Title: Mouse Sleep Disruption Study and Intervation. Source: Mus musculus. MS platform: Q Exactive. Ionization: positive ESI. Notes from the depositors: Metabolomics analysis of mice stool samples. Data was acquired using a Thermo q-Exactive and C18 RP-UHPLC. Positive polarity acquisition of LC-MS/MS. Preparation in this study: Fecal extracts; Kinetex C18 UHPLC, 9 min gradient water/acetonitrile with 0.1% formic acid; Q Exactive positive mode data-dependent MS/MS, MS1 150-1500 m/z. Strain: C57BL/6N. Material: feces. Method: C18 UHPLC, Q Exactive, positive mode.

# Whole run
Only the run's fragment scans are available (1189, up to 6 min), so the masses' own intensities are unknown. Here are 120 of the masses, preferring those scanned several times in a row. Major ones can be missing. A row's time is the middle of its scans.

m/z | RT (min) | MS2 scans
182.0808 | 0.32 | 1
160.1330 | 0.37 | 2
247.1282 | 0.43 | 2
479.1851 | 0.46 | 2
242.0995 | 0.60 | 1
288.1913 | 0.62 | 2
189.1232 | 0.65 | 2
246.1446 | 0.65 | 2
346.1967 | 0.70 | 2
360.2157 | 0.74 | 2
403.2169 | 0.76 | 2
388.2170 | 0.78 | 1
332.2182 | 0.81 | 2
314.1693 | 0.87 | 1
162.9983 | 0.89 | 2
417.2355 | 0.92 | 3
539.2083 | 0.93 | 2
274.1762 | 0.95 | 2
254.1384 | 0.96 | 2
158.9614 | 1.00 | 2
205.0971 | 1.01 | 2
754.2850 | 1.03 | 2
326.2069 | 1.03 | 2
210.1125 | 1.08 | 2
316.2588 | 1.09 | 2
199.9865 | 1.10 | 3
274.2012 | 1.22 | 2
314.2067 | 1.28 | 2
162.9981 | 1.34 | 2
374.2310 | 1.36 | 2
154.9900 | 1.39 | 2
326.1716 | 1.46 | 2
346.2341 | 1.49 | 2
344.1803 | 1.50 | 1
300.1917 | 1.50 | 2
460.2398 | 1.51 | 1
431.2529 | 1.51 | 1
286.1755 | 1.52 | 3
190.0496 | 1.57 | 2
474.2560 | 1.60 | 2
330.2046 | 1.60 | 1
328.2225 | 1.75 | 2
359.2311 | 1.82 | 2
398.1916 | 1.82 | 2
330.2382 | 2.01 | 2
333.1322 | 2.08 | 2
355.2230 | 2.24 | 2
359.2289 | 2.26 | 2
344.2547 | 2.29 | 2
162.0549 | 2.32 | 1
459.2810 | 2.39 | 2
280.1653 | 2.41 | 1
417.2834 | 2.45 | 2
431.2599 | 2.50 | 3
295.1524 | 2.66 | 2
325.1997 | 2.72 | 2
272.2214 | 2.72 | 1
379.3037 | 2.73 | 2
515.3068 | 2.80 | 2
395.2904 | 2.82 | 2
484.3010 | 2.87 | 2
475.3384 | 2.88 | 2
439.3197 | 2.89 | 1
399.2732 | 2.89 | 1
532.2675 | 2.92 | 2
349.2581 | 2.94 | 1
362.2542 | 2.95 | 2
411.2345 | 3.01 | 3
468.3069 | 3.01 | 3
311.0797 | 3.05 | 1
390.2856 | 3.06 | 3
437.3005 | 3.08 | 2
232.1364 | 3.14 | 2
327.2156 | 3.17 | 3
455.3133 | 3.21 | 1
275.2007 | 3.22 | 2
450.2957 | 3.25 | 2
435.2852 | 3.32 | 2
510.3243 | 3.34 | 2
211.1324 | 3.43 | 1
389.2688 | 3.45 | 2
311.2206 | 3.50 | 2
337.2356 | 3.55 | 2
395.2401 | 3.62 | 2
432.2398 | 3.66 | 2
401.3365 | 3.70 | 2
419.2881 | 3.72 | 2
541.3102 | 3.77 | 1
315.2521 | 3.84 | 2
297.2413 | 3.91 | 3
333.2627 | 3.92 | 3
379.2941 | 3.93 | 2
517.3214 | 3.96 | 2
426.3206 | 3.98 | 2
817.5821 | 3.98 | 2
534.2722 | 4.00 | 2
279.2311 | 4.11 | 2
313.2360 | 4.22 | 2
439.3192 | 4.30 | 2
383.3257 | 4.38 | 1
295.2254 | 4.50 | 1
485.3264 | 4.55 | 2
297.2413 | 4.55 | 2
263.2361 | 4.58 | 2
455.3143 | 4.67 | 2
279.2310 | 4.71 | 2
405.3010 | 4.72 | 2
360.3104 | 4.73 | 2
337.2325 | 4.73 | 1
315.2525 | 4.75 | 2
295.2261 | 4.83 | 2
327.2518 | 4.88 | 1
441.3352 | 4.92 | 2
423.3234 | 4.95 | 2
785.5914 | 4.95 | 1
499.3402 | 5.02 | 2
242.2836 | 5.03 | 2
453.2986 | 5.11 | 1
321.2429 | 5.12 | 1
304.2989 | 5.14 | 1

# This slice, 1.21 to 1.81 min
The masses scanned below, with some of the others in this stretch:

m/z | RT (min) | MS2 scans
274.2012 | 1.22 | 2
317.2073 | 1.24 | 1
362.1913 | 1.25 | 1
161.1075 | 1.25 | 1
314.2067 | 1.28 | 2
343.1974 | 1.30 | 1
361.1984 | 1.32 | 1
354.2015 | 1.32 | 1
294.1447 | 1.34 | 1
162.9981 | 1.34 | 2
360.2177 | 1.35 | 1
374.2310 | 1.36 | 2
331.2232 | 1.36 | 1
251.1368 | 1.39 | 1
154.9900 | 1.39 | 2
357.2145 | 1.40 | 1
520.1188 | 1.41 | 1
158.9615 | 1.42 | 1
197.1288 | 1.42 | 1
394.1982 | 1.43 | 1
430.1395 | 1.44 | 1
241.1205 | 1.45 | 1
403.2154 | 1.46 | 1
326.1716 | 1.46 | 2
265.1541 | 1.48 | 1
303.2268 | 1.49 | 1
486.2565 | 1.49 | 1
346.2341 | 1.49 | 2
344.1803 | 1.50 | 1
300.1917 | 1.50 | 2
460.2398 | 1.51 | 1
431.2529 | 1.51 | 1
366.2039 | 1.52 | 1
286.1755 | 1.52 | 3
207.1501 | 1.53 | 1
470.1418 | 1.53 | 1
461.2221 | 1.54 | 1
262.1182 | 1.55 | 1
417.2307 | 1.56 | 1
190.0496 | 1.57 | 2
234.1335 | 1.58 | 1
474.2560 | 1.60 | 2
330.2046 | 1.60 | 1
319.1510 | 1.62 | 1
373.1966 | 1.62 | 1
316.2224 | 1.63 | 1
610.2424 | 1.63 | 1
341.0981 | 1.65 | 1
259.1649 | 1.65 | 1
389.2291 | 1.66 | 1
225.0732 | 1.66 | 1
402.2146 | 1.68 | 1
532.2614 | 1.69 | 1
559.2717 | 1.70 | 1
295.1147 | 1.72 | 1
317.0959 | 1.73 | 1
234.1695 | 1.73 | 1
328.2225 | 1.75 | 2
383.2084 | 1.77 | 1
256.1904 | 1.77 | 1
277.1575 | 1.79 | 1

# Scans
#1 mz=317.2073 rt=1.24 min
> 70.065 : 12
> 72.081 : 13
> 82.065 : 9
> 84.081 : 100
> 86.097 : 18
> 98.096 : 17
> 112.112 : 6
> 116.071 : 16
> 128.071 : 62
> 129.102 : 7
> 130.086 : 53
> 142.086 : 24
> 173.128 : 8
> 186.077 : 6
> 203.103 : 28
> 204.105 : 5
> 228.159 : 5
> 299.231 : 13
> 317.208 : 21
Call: Ion C15H29N2O5+, likely [M+H]+ of C15H28N2O5; structure open.
Peak assignments: 317.208: C15H29N2O5+ precursor; 228.159: C12H22NO3+ loss of C3H7NO2; 203.103: C8H15N2O4+; 186.077: C8H12NO4+; 173.128: C8H17N2O2+; 142.086: C7H12NO2+; 130.086: C6H12NO2+; 129.102: C6H13N2O+; 128.071: C6H10NO2+; 116.071: C5H10NO2+; 112.112: C7H14N+; 98.096: C6H12N+; 86.097: C5H12N+; 84.081: C5H10N+; 82.065: C5H8N+; 72.081: C4H10N+; 70.065: C4H8N+

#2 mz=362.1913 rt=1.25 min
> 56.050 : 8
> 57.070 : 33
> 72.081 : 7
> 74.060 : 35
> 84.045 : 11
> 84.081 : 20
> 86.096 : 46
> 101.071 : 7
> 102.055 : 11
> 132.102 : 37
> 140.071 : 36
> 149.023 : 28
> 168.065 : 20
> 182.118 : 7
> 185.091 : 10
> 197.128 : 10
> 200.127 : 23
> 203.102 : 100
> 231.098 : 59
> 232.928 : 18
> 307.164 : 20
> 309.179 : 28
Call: Ion C15H28N3O7+, likely [M+H]+ of C15H27N3O7; structure open.
Peak assignments: 231.098: C9H15N2O5+; 203.102: C8H15N2O4+; 200.127: C10H18NO3+; 197.128: C10H17N2O2+; 185.091: C8H13N2O3+; 182.118: C10H16NO2+; 168.065: C8H10NO3+; 149.023: C8H5O3+; 140.071: C7H10NO2+; 132.102: C6H14NO2+; 102.055: C4H8NO2+; 101.071: C4H9N2O+; 86.096: C5H12N+; 84.081: C5H10N+; 84.045: C4H6NO+; 74.060: C3H8NO+; 72.081: C4H10N+; 57.070: C4H9+; 56.050: C3H6N+

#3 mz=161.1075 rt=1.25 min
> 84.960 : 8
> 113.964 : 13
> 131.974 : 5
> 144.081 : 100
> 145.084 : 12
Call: Ion C10H13N2+, likely [M+H]+ of C10H12N2; structure open.
Peak assignments: 144.081: C10H10N+ loss of NH3
Ranked candidates for C10H12N2 [M+H]+: Tryptamine, NCCc1c[nH]c2ccccc12 0.17; (2-methyl-3H-indol-5-yl)methanamine, CC1=Nc2ccc(CN)cc2C1 0.05; other 0.78

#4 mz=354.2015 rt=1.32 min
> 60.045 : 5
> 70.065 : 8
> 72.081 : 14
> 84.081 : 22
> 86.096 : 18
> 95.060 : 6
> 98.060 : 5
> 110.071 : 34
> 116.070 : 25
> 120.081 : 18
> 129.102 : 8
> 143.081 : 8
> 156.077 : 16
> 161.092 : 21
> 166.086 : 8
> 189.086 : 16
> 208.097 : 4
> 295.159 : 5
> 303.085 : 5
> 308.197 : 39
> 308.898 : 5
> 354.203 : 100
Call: Ion C17H28N3O5+, likely [M+H]+ of C17H27N3O5; structure open.
Peak assignments: 354.203: C17H28N3O5+ precursor; 308.197: C16H26N3O3+ loss of CH2O2; 208.097: C11H14NO3+; 189.086: C7H13N2O4+; 166.086: C9H12NO2+; 161.092: C6H13N2O3+; 156.077: C6H10N3O2+; 143.081: C6H11N2O2+; 129.102: C6H13N2O+; 120.081: C8H10N+; 116.070: C5H10NO2+; 110.071: C5H8N3+; 98.060: C5H8NO+; 95.060: C5H7N2+; 86.096: C5H12N+; 84.081: C5H10N+; 72.081: C4H10N+; 70.065: C4H8N+; 60.045: C2H6NO+

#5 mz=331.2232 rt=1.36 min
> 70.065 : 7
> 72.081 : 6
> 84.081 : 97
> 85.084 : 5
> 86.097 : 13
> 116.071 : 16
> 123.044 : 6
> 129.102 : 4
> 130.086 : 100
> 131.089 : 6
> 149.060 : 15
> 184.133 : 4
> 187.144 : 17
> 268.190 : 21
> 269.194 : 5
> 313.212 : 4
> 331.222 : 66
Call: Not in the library, but it fragments like Lys-C8:0 (CCCCCCCC(=O)NC(CCCCN)C(=O)O) offset by +58.0055 = +C2H2O2. Ion C16H31N2O5+, neutral C16H30N2O5. The formula is firmer than the structure.
Peak assignments: 331.222: C16H31N2O5+ precursor; 313.212: C16H29N2O4+ loss of H2O; 268.190: C15H26NO3+ loss of CH5NO2; 184.133: C10H18NO2+; 130.086: C6H12NO2+; 129.102: C6H13N2O+; 116.071: C5H10NO2+; 86.097: C5H12N+; 84.081: C5H10N+; 72.081: C4H10N+; 70.065: C4H8N+

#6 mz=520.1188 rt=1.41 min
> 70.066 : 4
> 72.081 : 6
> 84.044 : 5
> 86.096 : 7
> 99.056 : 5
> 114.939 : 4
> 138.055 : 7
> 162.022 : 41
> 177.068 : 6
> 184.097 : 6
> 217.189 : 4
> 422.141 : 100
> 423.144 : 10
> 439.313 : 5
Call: Mass differences fit H3PO4 to 422.141. Low-mass fragments fit 86.096 C5H12N+, 84.044 C4H6NO+, 72.081 C4H10N+.

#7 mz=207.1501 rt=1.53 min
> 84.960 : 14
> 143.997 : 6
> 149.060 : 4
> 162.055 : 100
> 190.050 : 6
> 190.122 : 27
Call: Tentative composition C12H19N2O+. May be an in-source fragment. Much of the strong signal is not assigned to this ion.

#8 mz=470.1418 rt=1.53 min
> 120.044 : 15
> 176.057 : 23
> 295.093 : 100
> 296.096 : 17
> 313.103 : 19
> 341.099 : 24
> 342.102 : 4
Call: Ion C20H20N7O7+, likely [M+H]+ of C20H19N7O7; structure open. Likely class: Carboxylic acids and derivatives.
Peak assignments: 341.099: C15H13N6O4+; 176.057: C7H6N5O+; 120.044: C7H6NO+
Ranked candidates for C20H19N7O7 [M+H]+: N=c1nc(O)c2nc(CN(C=O)c3ccc(C(=O)NC(CCC(=O)O)C(=O)O)cc3)cnc2[nH]1 0.45; other 0.55

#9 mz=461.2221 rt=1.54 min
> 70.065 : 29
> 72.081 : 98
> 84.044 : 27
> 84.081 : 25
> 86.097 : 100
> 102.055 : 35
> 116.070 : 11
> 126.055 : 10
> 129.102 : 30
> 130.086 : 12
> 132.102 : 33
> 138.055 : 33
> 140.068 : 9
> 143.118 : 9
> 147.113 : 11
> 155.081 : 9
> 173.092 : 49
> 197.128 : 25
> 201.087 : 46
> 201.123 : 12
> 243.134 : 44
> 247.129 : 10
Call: Ion C19H33N4O9+, likely [M+H]+ of C19H32N4O9; structure open. Likely class: Polypeptides.
Peak assignments: 247.129: C10H19N2O5+; 243.134: C11H19N2O4+; 201.123: C9H17N2O3+; 201.087: C8H13N2O4+; 197.128: C10H17N2O2+; 173.092: C7H13N2O3+; 155.081: C7H11N2O2+; 147.113: C6H15N2O2+; 143.118: C7H15N2O+; 138.055: C7H8NO2+; 132.102: C6H14NO2+; 130.086: C6H12NO2+; 129.102: C6H13N2O+; 126.055: C6H8NO2+; 116.070: C5H10NO2+; 102.055: C4H8NO2+; 86.097: C5H12N+; 84.081: C5H10N+; 84.044: C4H6NO+; 72.081: C4H10N+; 70.065: C4H8N+

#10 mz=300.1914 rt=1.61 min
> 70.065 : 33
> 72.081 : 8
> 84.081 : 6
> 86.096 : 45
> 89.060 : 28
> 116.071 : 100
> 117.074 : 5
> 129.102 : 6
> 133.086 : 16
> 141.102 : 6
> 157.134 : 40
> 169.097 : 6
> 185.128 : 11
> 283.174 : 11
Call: Ion C14H26N3O4+, likely [M+H]+ of C14H25N3O4; structure open.
Peak assignments: 185.128: C9H17N2O2+; 169.097: C8H13N2O2+; 157.134: C8H17N2O+; 141.102: C7H13N2O+; 129.102: C6H13N2O+; 116.071: C5H10NO2+; 86.096: C5H12N+; 84.081: C5H10N+; 72.081: C4H10N+; 70.065: C4H8N+
Ranked candidates for C14H25N3O4 [M+H]+: Ala-Ile-Pro, CCC(C)C(NC(=O)C(C)N)C(=O)N1CCCC1C(=O)O 0.50; Ala-Leu-Pro, CC(C)CC(NC(=O)C(C)N)C(=O)N1CCCC1C(=O)O 0.04; Leu-Ala-Pro, CC(C)CC(N)C(=O)NC(C)C(=O)N1CCCC1C(=O)O 0.03; other 0.43

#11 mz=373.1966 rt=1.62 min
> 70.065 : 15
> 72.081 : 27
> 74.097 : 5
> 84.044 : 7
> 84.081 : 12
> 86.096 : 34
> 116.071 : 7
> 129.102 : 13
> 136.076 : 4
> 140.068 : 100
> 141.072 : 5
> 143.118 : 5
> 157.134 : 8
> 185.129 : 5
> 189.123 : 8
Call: Low-mass fragments fit 116.071 C5H10NO2+, 86.096 C5H12N+, 84.081 C5H10N+, 84.044 C4H6NO+, 74.097 C4H12N+, 72.081 C4H10N+, 70.065 C4H8N+.

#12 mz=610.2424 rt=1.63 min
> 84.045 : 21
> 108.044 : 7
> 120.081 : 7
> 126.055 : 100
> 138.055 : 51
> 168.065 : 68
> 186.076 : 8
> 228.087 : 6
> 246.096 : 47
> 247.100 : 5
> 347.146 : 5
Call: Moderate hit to (DAG)(NAM)-A, CC(=O)NC1C(OC2C(CO)OC(O)C(NC(C)=O)C2OC(C)C(=O)NC(C)C(=O)O)OC(COC(C)=O)C(O)C1O; C24H39N3O15 as [M+H]+. The formula is firmer than the structure.
Peak assignments: 246.096: C10H16NO6+; 228.087: C10H14NO5+; 168.065: C8H10NO3+; 138.055: C7H8NO2+; 126.055: C6H8NO2+; 108.044: C6H6NO+; 84.045: C4H6NO+

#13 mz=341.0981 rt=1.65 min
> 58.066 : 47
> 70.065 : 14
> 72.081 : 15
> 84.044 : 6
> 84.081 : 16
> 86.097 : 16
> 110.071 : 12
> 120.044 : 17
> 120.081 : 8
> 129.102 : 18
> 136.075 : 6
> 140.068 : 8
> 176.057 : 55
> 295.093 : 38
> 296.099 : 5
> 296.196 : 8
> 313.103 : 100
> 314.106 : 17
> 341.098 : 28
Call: Ion C15H13N6O4+, likely [M+H]+ of C15H12N6O4; structure open.
Peak assignments: 341.098: C15H13N6O4+ precursor; 313.103: C14H13N6O3+ loss of CO; 295.093: C14H11N6O2+ loss of CH2O2; 176.057: C7H6N5O+; 120.044: C7H6NO+; 110.071: C5H8N3+; 84.044: C4H6NO+
Ranked candidates for C15H12N6O4 [M+H]+: Nc1nc2ncc(CN(C=O)c3ccc(C(=O)O)cc3)nc2c(=O)[nH]1 0.44; Nc1nc2ncc(CNc3ccc(C(=O)C(=O)O)cc3)nc2c(=O)[nH]1 0.12; Nc1nc2ncc(CNc3ccc(C(=O)OC=O)cc3)nc2c(=O)[nH]1 (in silico) 0.03; other 0.41

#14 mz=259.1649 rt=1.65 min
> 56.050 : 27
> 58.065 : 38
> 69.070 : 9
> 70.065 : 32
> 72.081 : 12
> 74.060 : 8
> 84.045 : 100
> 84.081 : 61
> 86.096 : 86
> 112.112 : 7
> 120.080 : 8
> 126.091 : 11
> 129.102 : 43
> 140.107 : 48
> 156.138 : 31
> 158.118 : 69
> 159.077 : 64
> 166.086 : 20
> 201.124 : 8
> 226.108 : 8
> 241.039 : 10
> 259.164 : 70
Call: Tentative composition C12H23N2O4+.
Peak assignments: 259.164: C12H23N2O4+ precursor; 201.124: C9H17N2O3+ loss of C3H6O; 166.086: C9H12NO2+; 159.077: C6H11N2O3+; 158.118: C8H16NO2+; 156.138: C9H18NO+; 140.107: C8H14NO+; 129.102: C6H13N2O+; 126.091: C7H12NO+; 120.080: C8H10N+; 112.112: C7H14N+; 86.096: C5H12N+; 84.081: C5H10N+; 84.045: C4H6NO+; 74.060: C3H8NO+; 72.081: C4H10N+; 70.065: C4H8N+; 69.070: C5H9+; 58.065: C3H8N+; 56.050: C3H6N+

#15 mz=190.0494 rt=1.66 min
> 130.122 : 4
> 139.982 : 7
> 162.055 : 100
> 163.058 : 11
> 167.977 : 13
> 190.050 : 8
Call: Ion formula C10H8NO3+; adduct and structure open. May be an in-source fragment.
Peak assignments: 190.050: C10H8NO3+ precursor; 162.055: C9H8NO2+ loss of CO

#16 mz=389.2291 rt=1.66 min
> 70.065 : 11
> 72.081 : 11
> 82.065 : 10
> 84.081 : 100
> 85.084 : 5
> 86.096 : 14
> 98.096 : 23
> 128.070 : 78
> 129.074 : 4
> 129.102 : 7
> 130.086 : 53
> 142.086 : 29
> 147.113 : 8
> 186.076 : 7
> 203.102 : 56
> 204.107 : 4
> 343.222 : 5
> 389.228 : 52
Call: Ion C18H33N2O7+, likely [M+H]+ of C18H32N2O7; structure open.
Peak assignments: 389.228: C18H33N2O7+ precursor; 343.222: C17H31N2O5+ loss of CH2O2; 203.102: C8H15N2O4+; 186.076: C8H12NO4+; 147.113: C6H15N2O2+; 142.086: C7H12NO2+; 130.086: C6H12NO2+; 129.102: C6H13N2O+; 128.070: C6H10NO2+; 98.096: C6H12N+; 86.096: C5H12N+; 84.081: C5H10N+; 82.065: C5H8N+; 72.081: C4H10N+; 70.065: C4H8N+

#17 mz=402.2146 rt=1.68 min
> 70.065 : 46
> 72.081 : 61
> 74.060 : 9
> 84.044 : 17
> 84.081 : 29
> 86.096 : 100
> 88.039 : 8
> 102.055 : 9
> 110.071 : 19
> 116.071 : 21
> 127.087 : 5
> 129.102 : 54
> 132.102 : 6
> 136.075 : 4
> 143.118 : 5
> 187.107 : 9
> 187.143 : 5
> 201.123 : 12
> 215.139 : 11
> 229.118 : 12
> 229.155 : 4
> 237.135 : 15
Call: Low-mass fragments fit 116.071 C5H10NO2+, 102.055 C4H8NO2+, 88.039 C3H6NO2+, 86.096 C5H12N+, 84.081 C5H10N+, 84.044 C4H6NO+, 74.060 C3H8NO+, 72.081 C4H10N+, 70.065 C4H8N+.

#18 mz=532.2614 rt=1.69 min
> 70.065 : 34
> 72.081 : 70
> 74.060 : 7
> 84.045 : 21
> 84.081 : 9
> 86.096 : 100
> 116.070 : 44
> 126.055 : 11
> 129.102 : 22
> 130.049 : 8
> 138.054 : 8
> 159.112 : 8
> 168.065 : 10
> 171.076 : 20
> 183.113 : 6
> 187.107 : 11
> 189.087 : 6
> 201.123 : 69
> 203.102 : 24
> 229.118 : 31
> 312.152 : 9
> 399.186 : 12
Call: Ion C22H38N5O10+, likely [M+H]+ of C22H37N5O10; structure open.
Peak assignments: 399.186: C17H27N4O7+; 312.152: C9H22N5O7+; 229.118: C10H17N2O4+; 203.102: C8H15N2O4+; 201.123: C9H17N2O3+; 189.087: C7H13N2O4+; 187.107: C8H15N2O3+; 183.113: C9H15N2O2+; 171.076: C7H11N2O3+; 168.065: C8H10NO3+; 159.112: C7H15N2O2+; 138.054: C7H8NO2+; 130.049: C5H8NO3+; 129.102: C6H13N2O+; 126.055: C6H8NO2+; 116.070: C5H10NO2+; 86.096: C5H12N+; 84.081: C5H10N+; 84.045: C4H6NO+; 74.060: C3H8NO+; 72.081: C4H10N+; 70.065: C4H8N+

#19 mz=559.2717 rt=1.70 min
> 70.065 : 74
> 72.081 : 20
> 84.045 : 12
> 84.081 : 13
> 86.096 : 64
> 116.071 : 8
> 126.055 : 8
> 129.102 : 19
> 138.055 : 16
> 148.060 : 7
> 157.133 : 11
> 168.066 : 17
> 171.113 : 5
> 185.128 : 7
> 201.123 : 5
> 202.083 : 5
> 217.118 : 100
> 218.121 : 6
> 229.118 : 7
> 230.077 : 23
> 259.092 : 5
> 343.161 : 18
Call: Ion C23H39N6O10+, likely [M+H]+ of C23H38N6O10; structure open. Likely class: Polypeptides.
Peak assignments: 259.092: C10H15N2O6+; 230.077: C8H12N3O5+; 202.083: C7H12N3O4+; 201.123: C9H17N2O3+; 185.128: C9H17N2O2+; 171.113: C8H15N2O2+; 168.066: C8H10NO3+; 157.133: C8H17N2O+; 148.060: C5H10NO4+; 138.055: C7H8NO2+; 129.102: C6H13N2O+; 126.055: C6H8NO2+; 116.071: C5H10NO2+; 86.096: C5H12N+; 84.081: C5H10N+; 84.045: C4H6NO+; 72.081: C4H10N+; 70.065: C4H8N+

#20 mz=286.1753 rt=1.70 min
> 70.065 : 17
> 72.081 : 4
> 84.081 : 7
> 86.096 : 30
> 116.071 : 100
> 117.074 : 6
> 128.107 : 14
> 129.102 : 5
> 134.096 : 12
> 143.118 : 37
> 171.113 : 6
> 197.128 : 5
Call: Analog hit: Valylproline | CC(C)C(N)C(=O)N1CCCC1C(=O)O | [M+H]+ | delta +71.0371 | +C3H5NO. Likely C13H23N3O4, observed as [M+H]+. Probably an alanine-size residue added; the site is not known. Treat the relationship as a lead only.
Peak assignments: 143.118: C7H15N2O+; 129.102: C6H13N2O+; 116.071: C5H10NO2+; 86.096: C5H12N+; 84.081: C5H10N+; 72.081: C4H10N+; 70.065: C4H8N+

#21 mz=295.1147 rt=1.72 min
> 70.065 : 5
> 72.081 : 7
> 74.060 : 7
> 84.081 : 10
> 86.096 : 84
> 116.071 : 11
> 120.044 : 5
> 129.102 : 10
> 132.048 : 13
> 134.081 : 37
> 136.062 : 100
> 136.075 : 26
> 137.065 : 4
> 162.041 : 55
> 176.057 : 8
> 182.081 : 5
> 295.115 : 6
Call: Ion C11H15N6O4+, likely [M+H]+ of C11H14N6O4; structure open.
Peak assignments: 295.115: C11H15N6O4+ precursor; 176.057: C7H6N5O+; 162.041: C6H4N5O+; 136.075: C8H10NO+; 136.062: C5H6N5+; 134.081: C5H12NO3+; 120.044: C7H6NO+; 116.071: C5H10NO2+; 86.096: C5H12N+; 84.081: C5H10N+; 74.060: C3H8NO+; 72.081: C4H10N+; 70.065: C4H8N+
Ranked candidates for C11H14N6O4 [M+H]+: COC(=O)C(NC(=O)Nc1ncnc2nc[nH]c12)C(C)O (in silico) 0.21; other 0.79

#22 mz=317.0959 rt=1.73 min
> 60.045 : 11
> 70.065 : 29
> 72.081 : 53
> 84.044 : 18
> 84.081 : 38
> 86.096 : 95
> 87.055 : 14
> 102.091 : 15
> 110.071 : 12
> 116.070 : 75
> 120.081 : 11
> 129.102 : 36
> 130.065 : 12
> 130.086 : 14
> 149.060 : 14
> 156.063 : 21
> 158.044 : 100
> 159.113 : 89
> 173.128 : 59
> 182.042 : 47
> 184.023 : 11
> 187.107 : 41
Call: Comes out with scan 21, and together they fit one molecule, C11H14N6O4, as [M+H]+ there and [M+Na]+ here. That would make the ion C11H14N6NaO4+.
Peak assignments: 156.063: C5H11NNaO3+; 130.086: C6H12NO2+; 120.081: C8H10N+; 116.070: C5H10NO2+; 110.071: C5H8N3+; 102.091: C5H12NO+; 87.055: C3H7N2O+; 86.096: C5H12N+; 84.081: C5H10N+; 84.044: C4H6NO+; 72.081: C4H10N+; 70.065: C4H8N+; 60.045: C2H6NO+

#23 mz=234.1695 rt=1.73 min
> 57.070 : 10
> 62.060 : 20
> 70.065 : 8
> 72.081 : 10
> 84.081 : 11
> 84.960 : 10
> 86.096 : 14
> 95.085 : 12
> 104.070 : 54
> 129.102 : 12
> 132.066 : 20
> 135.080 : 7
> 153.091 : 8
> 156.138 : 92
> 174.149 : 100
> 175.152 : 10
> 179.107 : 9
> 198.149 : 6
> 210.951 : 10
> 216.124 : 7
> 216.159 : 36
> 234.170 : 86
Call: Ion formula C11H24NO4+; adduct and structure open.
Peak assignments: 234.170: C11H24NO4+ precursor; 216.159: C11H22NO3+ loss of H2O; 198.149: C11H20NO2+ loss of 2 H2O; 174.149: C9H20NO2+ loss of C2H4O2; 156.138: C9H18NO+ loss of C2H6O3; 153.091: C9H13O2+; 135.080: C9H11O+; 132.066: C5H10NO3+; 104.070: C4H10NO2+; 95.085: C7H11+; 86.096: C5H12N+; 84.081: C5H10N+; 72.081: C4H10N+; 70.065: C4H8N+; 62.060: C2H8NO+; 57.070: C4H9+

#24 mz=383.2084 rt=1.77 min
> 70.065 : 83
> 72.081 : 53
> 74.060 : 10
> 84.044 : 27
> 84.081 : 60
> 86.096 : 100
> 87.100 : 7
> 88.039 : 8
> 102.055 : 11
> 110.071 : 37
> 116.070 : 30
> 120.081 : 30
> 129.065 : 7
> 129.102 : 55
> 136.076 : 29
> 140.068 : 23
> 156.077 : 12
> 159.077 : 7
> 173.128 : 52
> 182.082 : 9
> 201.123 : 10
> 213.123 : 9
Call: Low-mass fragments fit 129.065 C5H9N2O2+, 120.081 C8H10N+, 116.070 C5H10NO2+, 102.055 C4H8NO2+, 88.039 C3H6NO2+, 86.096 C5H12N+, 84.081 C5H10N+, 84.044 C4H6NO+, 74.060 C3H8NO+, 72.081 C4H10N+, 70.065 C4H8N+.

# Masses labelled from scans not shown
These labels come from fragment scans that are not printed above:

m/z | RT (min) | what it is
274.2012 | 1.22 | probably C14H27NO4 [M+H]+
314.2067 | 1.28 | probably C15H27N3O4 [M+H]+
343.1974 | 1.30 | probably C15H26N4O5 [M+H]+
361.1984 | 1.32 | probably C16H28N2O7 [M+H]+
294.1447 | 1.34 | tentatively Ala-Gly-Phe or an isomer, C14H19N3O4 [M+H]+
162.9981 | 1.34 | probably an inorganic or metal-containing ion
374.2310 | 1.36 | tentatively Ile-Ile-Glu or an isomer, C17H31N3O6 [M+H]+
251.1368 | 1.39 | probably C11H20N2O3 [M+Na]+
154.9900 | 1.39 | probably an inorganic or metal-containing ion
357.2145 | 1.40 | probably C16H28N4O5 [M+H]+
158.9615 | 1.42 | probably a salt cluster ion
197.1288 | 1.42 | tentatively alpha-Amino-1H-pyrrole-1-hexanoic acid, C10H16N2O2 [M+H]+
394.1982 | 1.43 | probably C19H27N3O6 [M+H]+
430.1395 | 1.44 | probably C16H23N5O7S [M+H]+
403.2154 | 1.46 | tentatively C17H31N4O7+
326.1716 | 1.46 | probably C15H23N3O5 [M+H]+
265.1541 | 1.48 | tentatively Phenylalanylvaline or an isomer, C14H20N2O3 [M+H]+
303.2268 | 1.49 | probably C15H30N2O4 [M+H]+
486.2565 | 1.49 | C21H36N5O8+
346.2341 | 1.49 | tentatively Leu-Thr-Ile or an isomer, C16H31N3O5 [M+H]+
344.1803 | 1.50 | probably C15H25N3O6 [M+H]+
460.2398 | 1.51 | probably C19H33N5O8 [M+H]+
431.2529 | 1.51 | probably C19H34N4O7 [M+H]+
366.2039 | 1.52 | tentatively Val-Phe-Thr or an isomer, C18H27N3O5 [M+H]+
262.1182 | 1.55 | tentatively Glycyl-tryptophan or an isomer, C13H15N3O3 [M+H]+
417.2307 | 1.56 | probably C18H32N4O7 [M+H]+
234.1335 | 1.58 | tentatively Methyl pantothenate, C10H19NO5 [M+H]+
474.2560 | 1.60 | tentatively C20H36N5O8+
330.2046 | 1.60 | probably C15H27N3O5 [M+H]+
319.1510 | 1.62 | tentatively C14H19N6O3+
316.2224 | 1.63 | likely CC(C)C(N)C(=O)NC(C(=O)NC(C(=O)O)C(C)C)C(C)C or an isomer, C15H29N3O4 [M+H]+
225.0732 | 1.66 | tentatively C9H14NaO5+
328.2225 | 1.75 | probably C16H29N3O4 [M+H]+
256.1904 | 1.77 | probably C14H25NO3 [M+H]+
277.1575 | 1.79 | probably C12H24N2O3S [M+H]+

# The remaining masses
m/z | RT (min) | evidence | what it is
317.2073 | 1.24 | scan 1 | probably C15H28N2O5 [M+H]+
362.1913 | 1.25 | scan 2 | probably C15H27N3O7 [M+H]+
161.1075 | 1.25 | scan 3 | probably C10H12N2 [M+H]+
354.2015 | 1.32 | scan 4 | probably C17H27N3O5 [M+H]+
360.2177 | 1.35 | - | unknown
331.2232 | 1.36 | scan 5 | C16H31N2O5+
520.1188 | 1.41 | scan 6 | unknown
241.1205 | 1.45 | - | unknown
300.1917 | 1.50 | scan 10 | probably C14H25N3O4 [M+H]+
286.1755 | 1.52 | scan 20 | probably C13H23N3O4 [M+H]+
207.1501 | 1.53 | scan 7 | tentatively C12H19N2O+ (the spectrum may be mixed)
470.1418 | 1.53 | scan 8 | probably C20H19N7O7 [M+H]+
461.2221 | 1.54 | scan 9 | probably C19H32N4O9 [M+H]+
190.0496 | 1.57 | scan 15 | C10H8NO3+
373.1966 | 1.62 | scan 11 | unknown
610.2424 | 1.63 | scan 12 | tentatively (DAG)(NAM)-A or an isomer, C24H39N3O15 [M+H]+
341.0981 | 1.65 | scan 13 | probably C15H12N6O4 [M+H]+
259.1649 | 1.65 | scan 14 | tentatively C12H23N2O4+
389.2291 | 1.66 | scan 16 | probably C18H32N2O7 [M+H]+
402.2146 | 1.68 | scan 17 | unknown
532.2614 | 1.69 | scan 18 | probably C22H37N5O10 [M+H]+
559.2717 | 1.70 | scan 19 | probably C23H38N6O10 [M+H]+
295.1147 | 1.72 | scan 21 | probably C11H14N6O4 [M+H]+
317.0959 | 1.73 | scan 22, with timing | probably [M+Na]+ of the molecule that gives 295.1147 (C11H14N6O4)
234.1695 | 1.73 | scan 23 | C11H24NO4+
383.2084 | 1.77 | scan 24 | unknown

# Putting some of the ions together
- At 1.72 min, 2 masses probably come from one molecule, C11H14N6O4: 295.1147 [M+H]+ and 317.0959 [M+Na]+.